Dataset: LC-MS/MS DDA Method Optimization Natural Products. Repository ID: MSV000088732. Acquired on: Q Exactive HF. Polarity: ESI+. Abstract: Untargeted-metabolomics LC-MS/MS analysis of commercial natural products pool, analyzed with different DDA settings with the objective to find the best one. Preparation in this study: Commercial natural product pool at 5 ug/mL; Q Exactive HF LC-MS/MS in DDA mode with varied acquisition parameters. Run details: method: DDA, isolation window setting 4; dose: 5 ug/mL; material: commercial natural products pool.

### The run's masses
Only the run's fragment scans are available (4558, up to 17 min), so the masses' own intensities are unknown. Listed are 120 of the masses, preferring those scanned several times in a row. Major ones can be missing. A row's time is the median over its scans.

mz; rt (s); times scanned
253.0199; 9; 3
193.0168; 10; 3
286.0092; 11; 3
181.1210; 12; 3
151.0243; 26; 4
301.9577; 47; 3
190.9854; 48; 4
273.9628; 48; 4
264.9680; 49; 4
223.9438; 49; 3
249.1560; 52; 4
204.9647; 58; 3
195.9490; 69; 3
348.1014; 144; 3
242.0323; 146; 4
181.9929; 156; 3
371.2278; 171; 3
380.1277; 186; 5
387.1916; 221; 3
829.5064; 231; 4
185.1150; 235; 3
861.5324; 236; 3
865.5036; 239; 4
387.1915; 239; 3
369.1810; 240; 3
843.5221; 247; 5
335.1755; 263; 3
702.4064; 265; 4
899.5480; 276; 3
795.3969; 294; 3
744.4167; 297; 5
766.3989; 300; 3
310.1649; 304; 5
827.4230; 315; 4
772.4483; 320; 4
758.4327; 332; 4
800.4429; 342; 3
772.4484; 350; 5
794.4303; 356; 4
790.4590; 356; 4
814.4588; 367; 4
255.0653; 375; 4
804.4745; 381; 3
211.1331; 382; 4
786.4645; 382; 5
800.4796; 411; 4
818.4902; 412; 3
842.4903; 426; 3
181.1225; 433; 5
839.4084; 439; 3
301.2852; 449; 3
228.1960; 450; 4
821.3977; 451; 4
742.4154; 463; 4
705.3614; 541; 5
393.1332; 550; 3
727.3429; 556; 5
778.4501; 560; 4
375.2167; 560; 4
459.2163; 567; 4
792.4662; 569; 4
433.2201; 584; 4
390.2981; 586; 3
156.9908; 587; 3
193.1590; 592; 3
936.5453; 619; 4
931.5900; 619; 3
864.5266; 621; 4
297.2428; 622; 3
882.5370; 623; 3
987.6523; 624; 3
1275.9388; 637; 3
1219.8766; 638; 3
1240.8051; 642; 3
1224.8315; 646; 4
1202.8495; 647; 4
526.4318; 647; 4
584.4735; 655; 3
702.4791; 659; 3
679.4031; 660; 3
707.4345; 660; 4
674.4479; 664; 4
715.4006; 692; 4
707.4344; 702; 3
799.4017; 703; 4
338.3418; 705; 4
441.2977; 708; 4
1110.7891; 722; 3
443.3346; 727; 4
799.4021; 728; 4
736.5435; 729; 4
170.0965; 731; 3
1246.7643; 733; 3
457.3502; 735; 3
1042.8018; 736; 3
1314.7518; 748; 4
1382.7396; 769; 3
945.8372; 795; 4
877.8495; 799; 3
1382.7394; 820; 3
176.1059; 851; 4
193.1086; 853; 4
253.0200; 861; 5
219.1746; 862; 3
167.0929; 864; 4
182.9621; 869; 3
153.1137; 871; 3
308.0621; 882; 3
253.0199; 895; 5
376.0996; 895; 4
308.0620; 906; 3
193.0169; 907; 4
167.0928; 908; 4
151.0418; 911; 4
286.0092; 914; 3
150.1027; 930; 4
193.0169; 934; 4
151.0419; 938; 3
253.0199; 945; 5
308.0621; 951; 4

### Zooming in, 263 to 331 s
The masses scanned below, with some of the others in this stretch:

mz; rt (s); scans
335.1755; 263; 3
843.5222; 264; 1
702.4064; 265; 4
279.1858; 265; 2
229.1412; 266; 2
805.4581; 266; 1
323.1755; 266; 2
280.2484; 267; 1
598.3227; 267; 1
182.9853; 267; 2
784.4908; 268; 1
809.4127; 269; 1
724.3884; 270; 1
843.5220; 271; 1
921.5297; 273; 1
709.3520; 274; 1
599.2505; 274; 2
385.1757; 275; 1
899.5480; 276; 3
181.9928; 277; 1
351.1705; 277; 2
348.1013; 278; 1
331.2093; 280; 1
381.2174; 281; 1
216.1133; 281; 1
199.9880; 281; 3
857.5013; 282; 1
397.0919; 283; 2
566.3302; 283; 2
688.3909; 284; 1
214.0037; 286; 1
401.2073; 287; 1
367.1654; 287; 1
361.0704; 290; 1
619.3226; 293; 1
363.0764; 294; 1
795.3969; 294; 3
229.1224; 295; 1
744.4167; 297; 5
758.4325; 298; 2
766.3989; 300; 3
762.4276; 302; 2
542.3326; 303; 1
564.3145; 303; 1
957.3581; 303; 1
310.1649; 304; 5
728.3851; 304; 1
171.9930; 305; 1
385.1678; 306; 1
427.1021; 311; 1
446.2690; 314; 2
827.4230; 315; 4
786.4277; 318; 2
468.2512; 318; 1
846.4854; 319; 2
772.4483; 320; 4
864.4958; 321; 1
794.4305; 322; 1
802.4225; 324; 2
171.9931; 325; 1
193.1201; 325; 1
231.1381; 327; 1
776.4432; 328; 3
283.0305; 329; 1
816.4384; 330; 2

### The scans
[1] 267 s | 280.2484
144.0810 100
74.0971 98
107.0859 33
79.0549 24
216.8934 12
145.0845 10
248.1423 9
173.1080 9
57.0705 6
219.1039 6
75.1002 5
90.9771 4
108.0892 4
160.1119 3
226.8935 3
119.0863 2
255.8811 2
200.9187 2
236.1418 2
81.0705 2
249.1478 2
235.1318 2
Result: Unknown.

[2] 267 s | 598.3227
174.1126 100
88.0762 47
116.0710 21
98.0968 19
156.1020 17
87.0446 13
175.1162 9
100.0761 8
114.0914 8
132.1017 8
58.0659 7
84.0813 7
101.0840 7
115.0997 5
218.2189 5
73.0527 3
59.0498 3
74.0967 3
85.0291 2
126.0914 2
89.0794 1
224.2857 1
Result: [M+H]+ of C30H47NO11; a weak lead is COC1C(OC(C)=O)CC(=O)OC(C)CC=CC=CC(=O)C(C)CC(CC=O)C1OC1OC(C)C(O)C(N(C)C)C1O or something close to it. (p = 0.52). Class: Organooxygen compounds.
Annotated peaks: m/z 174.1126 C8H16NO3+ | m/z 156.1020 C8H14NO2+ | m/z 132.1017 C6H14NO2+ | m/z 116.0710 C5H10NO2+ | m/z 114.0914 C6H12NO+ | m/z 100.0761 C5H10NO+ | m/z 98.0968 C6H12N+ | m/z 88.0762 C4H10NO+ | m/z 87.0446 C4H7O2+ | m/z 84.0813 C5H10N+ | m/z 58.0659 C3H8N+
Structure candidates for C30H47NO11 [M+H]+, most likely first: COC1C(OC(C)=O)CC(=O)OC(C)CC=CC=CC(=O)C(C)CC(CC=O)C1OC1OC(C)C(O)C(N(C)C)C1O (0.41) | other (0.59)

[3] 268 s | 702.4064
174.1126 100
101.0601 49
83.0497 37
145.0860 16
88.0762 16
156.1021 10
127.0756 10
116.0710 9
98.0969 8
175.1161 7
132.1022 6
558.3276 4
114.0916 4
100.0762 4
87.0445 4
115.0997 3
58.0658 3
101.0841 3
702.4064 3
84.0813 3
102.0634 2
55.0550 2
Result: Likely Turimycin, COC1C(O)CC(=O)OC(C)CC=CC=CC(O)C(C)CC(CC=O)C1OC1OC(C)C(OC2CC(C)(O)C(O)C(C)O2)C(N(C)C)C1O (C35H59NO13, [M+H]+). (p = 0.78). Class: Organooxygen compounds.
Annotated peaks: m/z 702.4064 C35H60NO13+ (precursor) | m/z 558.3276 C28H48NO10+ | m/z 174.1126 C8H16NO3+ | m/z 156.1021 C8H14NO2+ | m/z 145.0860 C7H13O3+ (*C1CC(C)(O)C(O)C(C)O1) | m/z 132.1022 C6H14NO2+ | m/z 127.0756 C7H11O2+ | m/z 116.0710 C5H10NO2+ | m/z 101.0601 C5H9O2+ | m/z 98.0969 C6H12N+ | m/z 88.0762 C4H10NO+ | m/z 83.0497 C5H7O+
Structure candidates for C35H59NO13 [M+H]+, most likely first: Turimycin, COC1C(O)CC(=O)OC(C)CC=CC=CC(O)C(C)CC(CC=O)C1OC1OC(C)C(OC2CC(C)(O)C(O)C(C)O2)C(N(C)C)C1O (0.78) | other (0.22)

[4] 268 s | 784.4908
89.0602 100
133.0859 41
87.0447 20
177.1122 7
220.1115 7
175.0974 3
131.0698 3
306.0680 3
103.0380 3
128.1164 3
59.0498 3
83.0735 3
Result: Likely HO-PEG17-OH, OCCOCCOCCOCCOCCOCCOCCOCCOCCOCCOCCOCCOCCOCCOCCOCCOCCO (C34H70O18, [M+NH4]+). (p = 0.87). Class: Organooxygen compounds.
Annotated peaks: m/z 220.1115 C16H14N+ | m/z 177.1122 C8H17O4+ (*CCOCCOCCOCCO) | m/z 133.0859 C6H13O3+ (*CCOCCOCCO) | m/z 89.0602 C4H9O2+ (*CCOCCO) | m/z 87.0447 C4H7O2+
Structure candidates for C34H70O18 [M+NH4]+, most likely first: HO-PEG17-OH, OCCOCCOCCOCCOCCOCCOCCOCCOCCOCCOCCOCCOCCOCCOCCOCCOCCO (0.87) | other (0.13)

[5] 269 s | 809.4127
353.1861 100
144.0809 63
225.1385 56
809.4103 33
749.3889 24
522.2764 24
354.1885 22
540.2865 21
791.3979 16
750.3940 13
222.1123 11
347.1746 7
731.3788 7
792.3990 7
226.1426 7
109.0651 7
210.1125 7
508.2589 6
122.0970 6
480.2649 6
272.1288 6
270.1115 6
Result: C46H57N4O9+; most likely C46H56N4O9 as [M+H]+. No structure assigned. (p = 0.97).
Annotated peaks: m/z 809.4103 C46H57N4O9+ (precursor) | m/z 540.2865 C33H38N3O4+ | m/z 522.2764 C33H36N3O3+ | m/z 508.2589 C32H34N3O3+ | m/z 480.2649 C31H34N3O2+ | m/z 353.1861 C21H25N2O3+ | m/z 272.1288 C16H18NO3+ | m/z 225.1385 C15H17N2+ | m/z 222.1123 C12H16NO3+ | m/z 210.1125 C11H16NO3+ | m/z 144.0809 C10H10N+ | m/z 122.0970 C8H12N+ | m/z 109.0651 C7H9O+
Structure candidates for C46H56N4O9 [M+H]+, most likely first: Leurosine, CCC12CN3CCc4c([nH]c5ccccc45)C(C(=O)OC)(c4cc5c(cc4OC)N(C)C4C(O)(C(=O)OC)C(OC(C)=O)C6(CC)C=CCN7CCC54C76)CC(C3)C1O2 (0.19) | C=CC1(O)CC2CN(CCc3c([nH]c4ccccc34)C(C(=O)OC)(c3cc4c(cc3OC)N(C)C3C(O)(C(=O)OC)C(OC(C)=O)C5(CC)C=CCN6CCC43C65)C2)C1 (0.05) | CCC1(O)CC2CC(C(=O)OC)(c3cc4c(cc3OC)N(C)C3C(O)(C(=O)OC)C(OC(C)=O)C5(CC)C=CCN6CCC43C65)n3c4c(c5ccccc53)CCN(C1)C42 (0.04) | Catharanthamine, CCC12CC3CN(CCc4c([nH]c5ccccc45)C(C(=O)OC)(c4cc5c(cc4OC)N(C)C4C(O)(C(=O)OC)C(OC(C)=O)C6(CC)C=CCN7CCC54C76)C3O1)C2 (0.03) | other (0.69)

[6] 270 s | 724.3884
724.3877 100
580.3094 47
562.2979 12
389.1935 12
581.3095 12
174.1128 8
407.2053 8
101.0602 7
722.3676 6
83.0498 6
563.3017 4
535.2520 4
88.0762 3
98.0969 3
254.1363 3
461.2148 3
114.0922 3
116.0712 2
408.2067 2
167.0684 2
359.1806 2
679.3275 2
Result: Appears at about the same time as scan 3, and the two masses fit one molecule, C35H59NO13, as [M+H]+ there and [M+Na]+ here. Tentatively Turimycin, COC1C(O)CC(=O)OC(C)CC=CC=CC(O)C(C)CC(CC=O)C1OC1OC(C)C(OC2CC(C)(O)C(O)C(C)O2)C(N(C)C)C1O (C35H59NO13, [M+Na]+). (p = 0.63). Class: Organooxygen compounds.
Annotated peaks: m/z 724.3877 C35H59NNaO13+ (precursor) | m/z 580.3094 C28H47NNaO10+ | m/z 562.2979 C28H45NNaO9+ | m/z 535.2520 C26H40NaO10+ | m/z 461.2148 C23H34NaO8+ | m/z 407.2053 C20H32NaO7+ | m/z 389.1935 C20H30NaO6+ | m/z 359.1806 C28H23+ | m/z 254.1363 C11H21NNaO4+ | m/z 174.1128 C8H16NO3+ | m/z 167.0684 C7H12NaO3+ | m/z 116.0712 C5H10NO2+ | m/z 114.0922 C6H12NO+ | m/z 101.0602 C5H9O2+ | m/z 98.0969 C6H12N+ | m/z 88.0762 C4H10NO+ | m/z 83.0498 C5H7O+
Structure candidates for C35H59NO13 [M+Na]+, most likely first: Turimycin, COC1C(O)CC(=O)OC(C)CC=CC=CC(O)C(C)CC(CC=O)C1OC1OC(C)C(OC2CC(C)(O)C(O)C(C)O2)C(N(C)C)C1O (0.63) | COC1C(O)CC(=O)OC(C)CC=CC=CC(O)C(C)CC(C(C)=O)C1OC1OC(C)C(OC2CC(C)(O)C(O)C(C)O2)C(N(C)C)C1O (0.03) | other (0.34)

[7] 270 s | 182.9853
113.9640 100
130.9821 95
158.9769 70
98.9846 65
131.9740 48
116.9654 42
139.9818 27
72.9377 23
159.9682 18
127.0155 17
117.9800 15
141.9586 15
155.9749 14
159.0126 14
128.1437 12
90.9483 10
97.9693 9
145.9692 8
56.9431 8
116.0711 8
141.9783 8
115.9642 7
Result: Likely inorganic or metal-containing ion. (p = 0.80)

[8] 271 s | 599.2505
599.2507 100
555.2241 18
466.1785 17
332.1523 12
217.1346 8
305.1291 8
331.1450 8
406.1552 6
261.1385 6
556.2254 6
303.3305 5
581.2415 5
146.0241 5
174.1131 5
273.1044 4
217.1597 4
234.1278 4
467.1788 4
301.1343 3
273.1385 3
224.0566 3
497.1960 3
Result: Losses from the precursor: H2O to 581.2415. Small ions: 174.1131 C8H16NO3+.

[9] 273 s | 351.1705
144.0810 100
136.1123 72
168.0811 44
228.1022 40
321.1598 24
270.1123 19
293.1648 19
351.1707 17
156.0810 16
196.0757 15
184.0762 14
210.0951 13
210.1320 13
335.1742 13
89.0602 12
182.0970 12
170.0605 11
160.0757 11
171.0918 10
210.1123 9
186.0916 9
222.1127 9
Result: Best ion formula, uncertain: C21H23N2O3+. (p = 0.59).
Annotated peaks: m/z 351.1707 C21H23N2O3+ (precursor) | m/z 321.1598 C20H21N2O2+ | m/z 293.1648 C19H21N2O+ | m/z 270.1123 C16H16NO3+ | m/z 228.1022 C14H14NO2+ | m/z 222.1127 C12H16NO3+ | m/z 210.1123 C11H16NO3+ | m/z 196.0757 C13H10NO+ | m/z 186.0916 C12H12NO+ | m/z 184.0762 C12H10NO+ | m/z 182.0970 C13H12N+ | m/z 171.0918 C11H11N2+ | m/z 170.0605 C11H8NO+ | m/z 168.0811 C12H10N+ | m/z 160.0757 C10H10NO+ | m/z 156.0810 C11H10N+ | m/z 144.0810 C10H10N+ | m/z 136.1123 C9H14N+
Structure candidates for C21H22N2O3 [M+H]+, most likely first: COC(=O)C12CC3C=C(C(C)=O)C1N(CCc1c2[nH]c2ccccc12)C3 (0.21) | other (0.79)

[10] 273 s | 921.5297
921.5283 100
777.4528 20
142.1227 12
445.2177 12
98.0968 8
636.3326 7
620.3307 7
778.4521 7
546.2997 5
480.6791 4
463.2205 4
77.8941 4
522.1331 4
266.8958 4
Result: [M+Na]+ of C46H78N2O15; a weak lead is Spiramycin III, CCC(=O)OC1CC(=O)OC(C)CC=CC=CC(OC2CCC(N(C)C)C(C)O2)C(C)CC(CC=O)C(OC2OC(C)C(OC3CC(C)(O)C(O)C(C)O3)C(N(C)C)C2O)C1OC or something close to it. (p = 0.52). Class: Organooxygen compounds.
Annotated peaks: m/z 921.5283 C46H78N2NaO15+ (precursor) | m/z 522.1331 C19H26N2O15+• | m/z 142.1227 C8H16NO+ | m/z 98.0968 C6H12N+
Structure candidates for C46H78N2O15 [M+Na]+, most likely first: Spiramycin III, CCC(=O)OC1CC(=O)OC(C)CC=CC=CC(OC2CCC(N(C)C)C(C)O2)C(C)CC(CC=O)C(OC2OC(C)C(OC3CC(C)(O)C(O)C(C)O3)C(N(C)C)C2O)C1OC (0.25) | CCC(=O)OC1CC(=O)OC(C)CC=CC=CC(OC2CCC(N(C)C)C(C)O2)C(C)CC(OC=O)C(OC2OC(C)C(OC3CC(C)(O)C(O)C(C)O3)C(N(C)C)C2O)C1CC (0.03) | other (0.72)

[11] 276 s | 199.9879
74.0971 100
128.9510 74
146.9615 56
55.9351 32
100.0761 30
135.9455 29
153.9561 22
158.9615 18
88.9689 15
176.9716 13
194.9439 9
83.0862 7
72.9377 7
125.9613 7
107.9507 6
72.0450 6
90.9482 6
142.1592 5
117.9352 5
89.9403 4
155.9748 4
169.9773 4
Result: Likely inorganic or metal-containing ion. (p = 0.80)

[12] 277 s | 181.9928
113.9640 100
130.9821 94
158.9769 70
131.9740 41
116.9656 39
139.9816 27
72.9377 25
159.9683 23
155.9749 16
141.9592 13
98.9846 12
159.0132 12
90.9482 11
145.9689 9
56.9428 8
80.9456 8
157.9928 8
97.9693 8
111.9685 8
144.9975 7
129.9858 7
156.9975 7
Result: Likely inorganic or metal-containing ion. (p = 0.80)

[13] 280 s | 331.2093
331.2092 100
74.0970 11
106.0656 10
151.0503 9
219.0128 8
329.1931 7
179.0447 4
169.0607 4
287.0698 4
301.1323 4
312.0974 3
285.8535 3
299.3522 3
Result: Composition C15H32NaO6+; not identified further. This ion alone may not settle the call.

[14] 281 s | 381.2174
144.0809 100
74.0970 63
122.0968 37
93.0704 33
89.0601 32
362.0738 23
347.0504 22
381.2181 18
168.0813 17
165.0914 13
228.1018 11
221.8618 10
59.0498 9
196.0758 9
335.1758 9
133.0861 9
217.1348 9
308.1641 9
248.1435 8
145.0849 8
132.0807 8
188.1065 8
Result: C23H29N2O3+; most likely C23H28N2O3 as [M+H]+. No structure assigned. (p = 0.87).
Annotated peaks: m/z 381.2181 C23H29N2O3+ (precursor) | m/z 335.1758 C21H23N2O2+ | m/z 308.1641 C20H22NO2+ | m/z 248.1435 C18H18N+ | m/z 228.1018 C14H14NO2+ | m/z 217.1348 C13H17N2O+ | m/z 196.0758 C13H10NO+ | m/z 188.1065 C12H14NO+ | m/z 168.0813 C12H10N+ | m/z 165.0914 C10H13O2+ | m/z 144.0809 C10H10N+ | m/z 132.0807 C9H10N+ | m/z 122.0968 C8H12N+ | m/z 93.0704 C7H9+ | m/z 74.0970 C4H12N+ | m/z 59.0498 C3H7O+

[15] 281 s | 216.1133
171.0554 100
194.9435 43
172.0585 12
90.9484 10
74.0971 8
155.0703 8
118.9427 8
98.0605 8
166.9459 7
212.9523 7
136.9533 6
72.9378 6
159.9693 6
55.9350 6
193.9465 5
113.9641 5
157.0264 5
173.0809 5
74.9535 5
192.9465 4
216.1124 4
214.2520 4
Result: C12H14N3O+; most likely C12H13N3O as [M+H]+. No structure assigned. A better scan would help confirm this. (p = 0.88).
Annotated peaks: m/z 216.1124 C12H14N3O+ (precursor) | m/z 171.0554 C10H7N2O+ | m/z 98.0605 C5H8NO+

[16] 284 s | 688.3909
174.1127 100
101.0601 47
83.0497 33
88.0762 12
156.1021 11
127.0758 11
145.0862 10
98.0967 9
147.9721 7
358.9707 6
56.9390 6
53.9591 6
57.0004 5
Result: Composition C34H58NO13+; not identified further. (p = 0.98). Class: Organooxygen compounds.
Annotated peaks: m/z 174.1127 C8H16NO3+ | m/z 156.1021 C8H14NO2+ | m/z 145.0862 C7H13O3+ | m/z 127.0758 C7H11O2+ | m/z 101.0601 C5H9O2+ | m/z 98.0967 C6H12N+ | m/z 88.0762 C4H10NO+ | m/z 83.0497 C5H7O+

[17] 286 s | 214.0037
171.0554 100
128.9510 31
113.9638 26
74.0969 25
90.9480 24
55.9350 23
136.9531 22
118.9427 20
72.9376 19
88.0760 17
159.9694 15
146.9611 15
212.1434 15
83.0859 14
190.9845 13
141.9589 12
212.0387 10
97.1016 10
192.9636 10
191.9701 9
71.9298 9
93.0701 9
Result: Not annotated.

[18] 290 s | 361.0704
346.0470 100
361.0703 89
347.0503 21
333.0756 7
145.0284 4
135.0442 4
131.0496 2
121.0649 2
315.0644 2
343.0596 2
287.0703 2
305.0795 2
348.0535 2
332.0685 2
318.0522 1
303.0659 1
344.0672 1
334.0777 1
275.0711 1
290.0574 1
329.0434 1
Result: Composition C21H13O6+; not identified further. May be an in-source fragment. (p = 0.97).
Annotated peaks: m/z 361.0703 C21H13O6+ (precursor) | m/z 333.0756 C20H13O5+ | m/z 145.0284 C9H5O2+

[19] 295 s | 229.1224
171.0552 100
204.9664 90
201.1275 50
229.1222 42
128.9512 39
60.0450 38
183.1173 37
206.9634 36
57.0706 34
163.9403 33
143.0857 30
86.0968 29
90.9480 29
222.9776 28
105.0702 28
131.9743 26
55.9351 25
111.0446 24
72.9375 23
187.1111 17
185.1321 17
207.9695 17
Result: Losses from the precursor: CO to 201.1275, C2H2O to 187.1111, CO2 to 185.1321, CH2O2 to 183.1173. Small ions: 171.0552 C10H7N2O+, 143.0857 C11H11+, 111.0446 C6H7O2+, 105.0702 C8H9+, 86.0968 C5H12N+.

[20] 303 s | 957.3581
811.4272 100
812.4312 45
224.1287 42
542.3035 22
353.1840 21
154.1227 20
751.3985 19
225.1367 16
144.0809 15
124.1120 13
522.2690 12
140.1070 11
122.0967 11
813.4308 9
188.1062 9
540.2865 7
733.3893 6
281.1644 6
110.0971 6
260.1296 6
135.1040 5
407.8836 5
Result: Small ions: 154.1227 C9H16NO+, 144.0809 C10H10N+, 140.1070 C8H14NO+, 124.1120 C8H14N+, 122.0967 C8H12N+.

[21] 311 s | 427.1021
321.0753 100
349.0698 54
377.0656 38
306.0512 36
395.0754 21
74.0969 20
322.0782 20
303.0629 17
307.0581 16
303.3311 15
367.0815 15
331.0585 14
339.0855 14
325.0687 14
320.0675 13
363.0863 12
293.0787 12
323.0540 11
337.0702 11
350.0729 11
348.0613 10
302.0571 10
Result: C22H19O9+; most likely C22H18O9 as [M+H]+. No structure assigned.

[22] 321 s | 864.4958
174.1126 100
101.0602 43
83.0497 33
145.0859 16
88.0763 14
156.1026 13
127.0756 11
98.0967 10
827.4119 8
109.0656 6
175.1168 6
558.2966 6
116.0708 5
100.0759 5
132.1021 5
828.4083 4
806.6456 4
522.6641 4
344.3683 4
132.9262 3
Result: C42H74NO17+; most likely C42H73NO17 as [M+H]+. No structure assigned. (p = 0.97).
Annotated peaks: m/z 174.1126 C8H16NO3+ | m/z 156.1026 C8H14NO2+ | m/z 145.0859 C7H13O3+ | m/z 132.1021 C6H14NO2+ | m/z 127.0756 C7H11O2+ | m/z 116.0708 C5H10NO2+ | m/z 109.0656 C7H9O+ | m/z 101.0602 C5H9O2+ | m/z 100.0759 C5H10NO+ | m/z 98.0967 C6H12N+ | m/z 88.0763 C4H10NO+ | m/z 83.0497 C5H7O+

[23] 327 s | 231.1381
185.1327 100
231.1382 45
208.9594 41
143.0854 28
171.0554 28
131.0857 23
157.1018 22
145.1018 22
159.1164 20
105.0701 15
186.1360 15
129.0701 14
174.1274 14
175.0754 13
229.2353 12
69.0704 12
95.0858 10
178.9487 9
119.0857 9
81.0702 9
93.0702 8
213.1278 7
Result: C15H19O2+; most likely C15H18O2 as [M+H]+. No structure assigned. (p = 0.79).
Annotated peaks: m/z 231.1382 C15H19O2+ (precursor) | m/z 213.1278 C15H17O+ | m/z 185.1327 C14H17+ | m/z 175.0754 C11H11O2+ | m/z 159.1164 C12H15+ | m/z 157.1018 C12H13+ | m/z 145.1018 C11H13+ | m/z 143.0854 C11H11+ | m/z 131.0857 C10H11+ | m/z 129.0701 C10H9+ | m/z 119.0857 C9H11+ | m/z 105.0701 C8H9+ | m/z 95.0858 C7H11+ | m/z 93.0702 C7H9+ | m/z 81.0702 C6H9+ | m/z 69.0704 C5H9+
Structure candidates for C15H18O2 [M+H]+, most likely first: Dehydrocostus lactone, C=C1C(=O)OC2C1CCC(=C)C1CCC(=C)C12 (0.46) | C=C1C(=O)OC2C1CCC1(C)C3CC3C(=C)C21 (0.10) | other (0.44)

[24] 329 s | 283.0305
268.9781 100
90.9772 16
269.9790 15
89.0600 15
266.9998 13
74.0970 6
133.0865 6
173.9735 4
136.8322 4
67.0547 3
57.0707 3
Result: Small ions: 74.0970 C4H12N+.

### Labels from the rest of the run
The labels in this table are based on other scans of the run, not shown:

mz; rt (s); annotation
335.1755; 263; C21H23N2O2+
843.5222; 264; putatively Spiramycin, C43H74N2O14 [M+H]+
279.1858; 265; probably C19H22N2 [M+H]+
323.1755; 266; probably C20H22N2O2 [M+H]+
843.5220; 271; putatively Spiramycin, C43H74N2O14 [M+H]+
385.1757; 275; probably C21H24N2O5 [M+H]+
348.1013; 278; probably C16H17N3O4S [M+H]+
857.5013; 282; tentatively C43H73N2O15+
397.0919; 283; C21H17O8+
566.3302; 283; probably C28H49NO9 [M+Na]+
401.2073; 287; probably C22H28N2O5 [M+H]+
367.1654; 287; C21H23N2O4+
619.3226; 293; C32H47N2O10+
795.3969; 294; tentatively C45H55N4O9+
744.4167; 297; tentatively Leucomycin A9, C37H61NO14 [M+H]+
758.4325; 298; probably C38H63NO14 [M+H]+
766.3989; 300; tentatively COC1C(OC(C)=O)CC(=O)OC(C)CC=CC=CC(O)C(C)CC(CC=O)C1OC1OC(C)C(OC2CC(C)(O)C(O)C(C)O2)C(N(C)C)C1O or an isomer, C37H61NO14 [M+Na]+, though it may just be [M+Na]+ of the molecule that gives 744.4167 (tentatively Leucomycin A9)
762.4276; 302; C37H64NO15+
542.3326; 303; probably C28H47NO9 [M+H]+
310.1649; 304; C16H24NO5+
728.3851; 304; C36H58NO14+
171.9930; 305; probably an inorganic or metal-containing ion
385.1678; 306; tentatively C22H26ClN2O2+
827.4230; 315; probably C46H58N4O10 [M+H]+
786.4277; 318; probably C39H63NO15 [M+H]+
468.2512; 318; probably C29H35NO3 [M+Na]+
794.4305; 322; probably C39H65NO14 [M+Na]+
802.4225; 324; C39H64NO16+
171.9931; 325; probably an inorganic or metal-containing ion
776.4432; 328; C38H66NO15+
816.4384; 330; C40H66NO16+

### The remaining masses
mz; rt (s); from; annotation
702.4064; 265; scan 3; likely Turimycin, C35H59NO13 [M+H]+
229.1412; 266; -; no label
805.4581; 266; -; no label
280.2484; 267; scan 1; no label
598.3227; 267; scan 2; tentatively COC1C(OC(C)=O)CC(=O)OC(C)CC=CC=CC(=O)C(C)CC(CC=O)C1OC1OC(C)C(O)C(N(C)C)C1O or an isomer, C30H47NO11 [M+H]+
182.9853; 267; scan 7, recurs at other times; probably an inorganic or metal-containing ion (perhaps background, or a peak's tail)
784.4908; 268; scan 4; likely HO-PEG17-OH, C34H70O18 [M+NH4]+, usually a lab contaminant
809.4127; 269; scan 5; probably C46H56N4O9 [M+H]+
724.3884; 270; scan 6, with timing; probably [M+Na]+ of the molecule that gives 702.4064 (likely Turimycin)
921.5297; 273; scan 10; tentatively Spiramycin III or an isomer, C46H78N2O15 [M+Na]+
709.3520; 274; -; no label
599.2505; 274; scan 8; no label
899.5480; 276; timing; probably [M+H]+ of the molecule that gives 921.5297 (tentatively Spiramycin III or an isomer)
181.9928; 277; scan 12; probably an inorganic or metal-containing ion
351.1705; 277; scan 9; tentatively C21H23N2O3+
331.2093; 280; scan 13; probably C15H32NaO6+
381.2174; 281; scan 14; probably C23H28N2O3 [M+H]+
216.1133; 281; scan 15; probably C12H13N3O [M+H]+
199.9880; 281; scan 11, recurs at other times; probably an inorganic or metal-containing ion (perhaps background, or a peak's tail)
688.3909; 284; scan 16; C34H58NO13+
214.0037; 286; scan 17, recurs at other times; no label (perhaps background, or a peak's tail)
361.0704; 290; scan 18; C21H13O6+
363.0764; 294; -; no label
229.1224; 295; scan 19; no label
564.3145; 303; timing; probably [M+Na]+ of the molecule that gives 542.3326 (C28H47NO9)
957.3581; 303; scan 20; no label
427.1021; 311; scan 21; probably C22H18O9 [M+H]+
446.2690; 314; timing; probably [M+H]+ of the molecule that gives 468.2512 (C29H35NO3)
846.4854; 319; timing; probably [M+H-H2O]+ of the molecule that gives 864.4958 (C42H73NO17)
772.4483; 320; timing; probably [M+H]+ of the molecule that gives 794.4305 (C39H65NO14)
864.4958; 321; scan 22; probably C42H73NO17 [M+H]+
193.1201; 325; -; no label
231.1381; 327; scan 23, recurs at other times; probably C15H18O2 [M+H]+ (perhaps background, or a peak's tail)
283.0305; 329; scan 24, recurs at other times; no label (perhaps background, or a peak's tail)

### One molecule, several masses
- At 265 s, 2 masses probably come from one molecule, likely Turimycin (C35H59NO13): 702.4064 [M+H]+ and 724.3884 [M+Na]+.
- At 273 s, 2 masses probably come from one molecule, tentatively Spiramycin III or an isomer (C46H78N2O15): 921.5297 [M+Na]+ and 899.5480 [M+H]+.
- At 303 s, 2 masses probably come from one molecule, C28H47NO9: 542.3326 [M+H]+ and 564.3145 [M+Na]+.
- At 318 s, 2 masses probably come from one molecule, C29H35NO3: 468.2512 [M+Na]+ and 446.2690 [M+H]+.
- At 321 s, 2 masses probably come from one molecule, C42H73NO17: 864.4958 [M+H]+ and 846.4854 [M+H-H2O]+.
- At 322 s, 2 masses probably come from one molecule, C39H65NO14: 794.4305 [M+Na]+ and 772.4483 [M+H]+.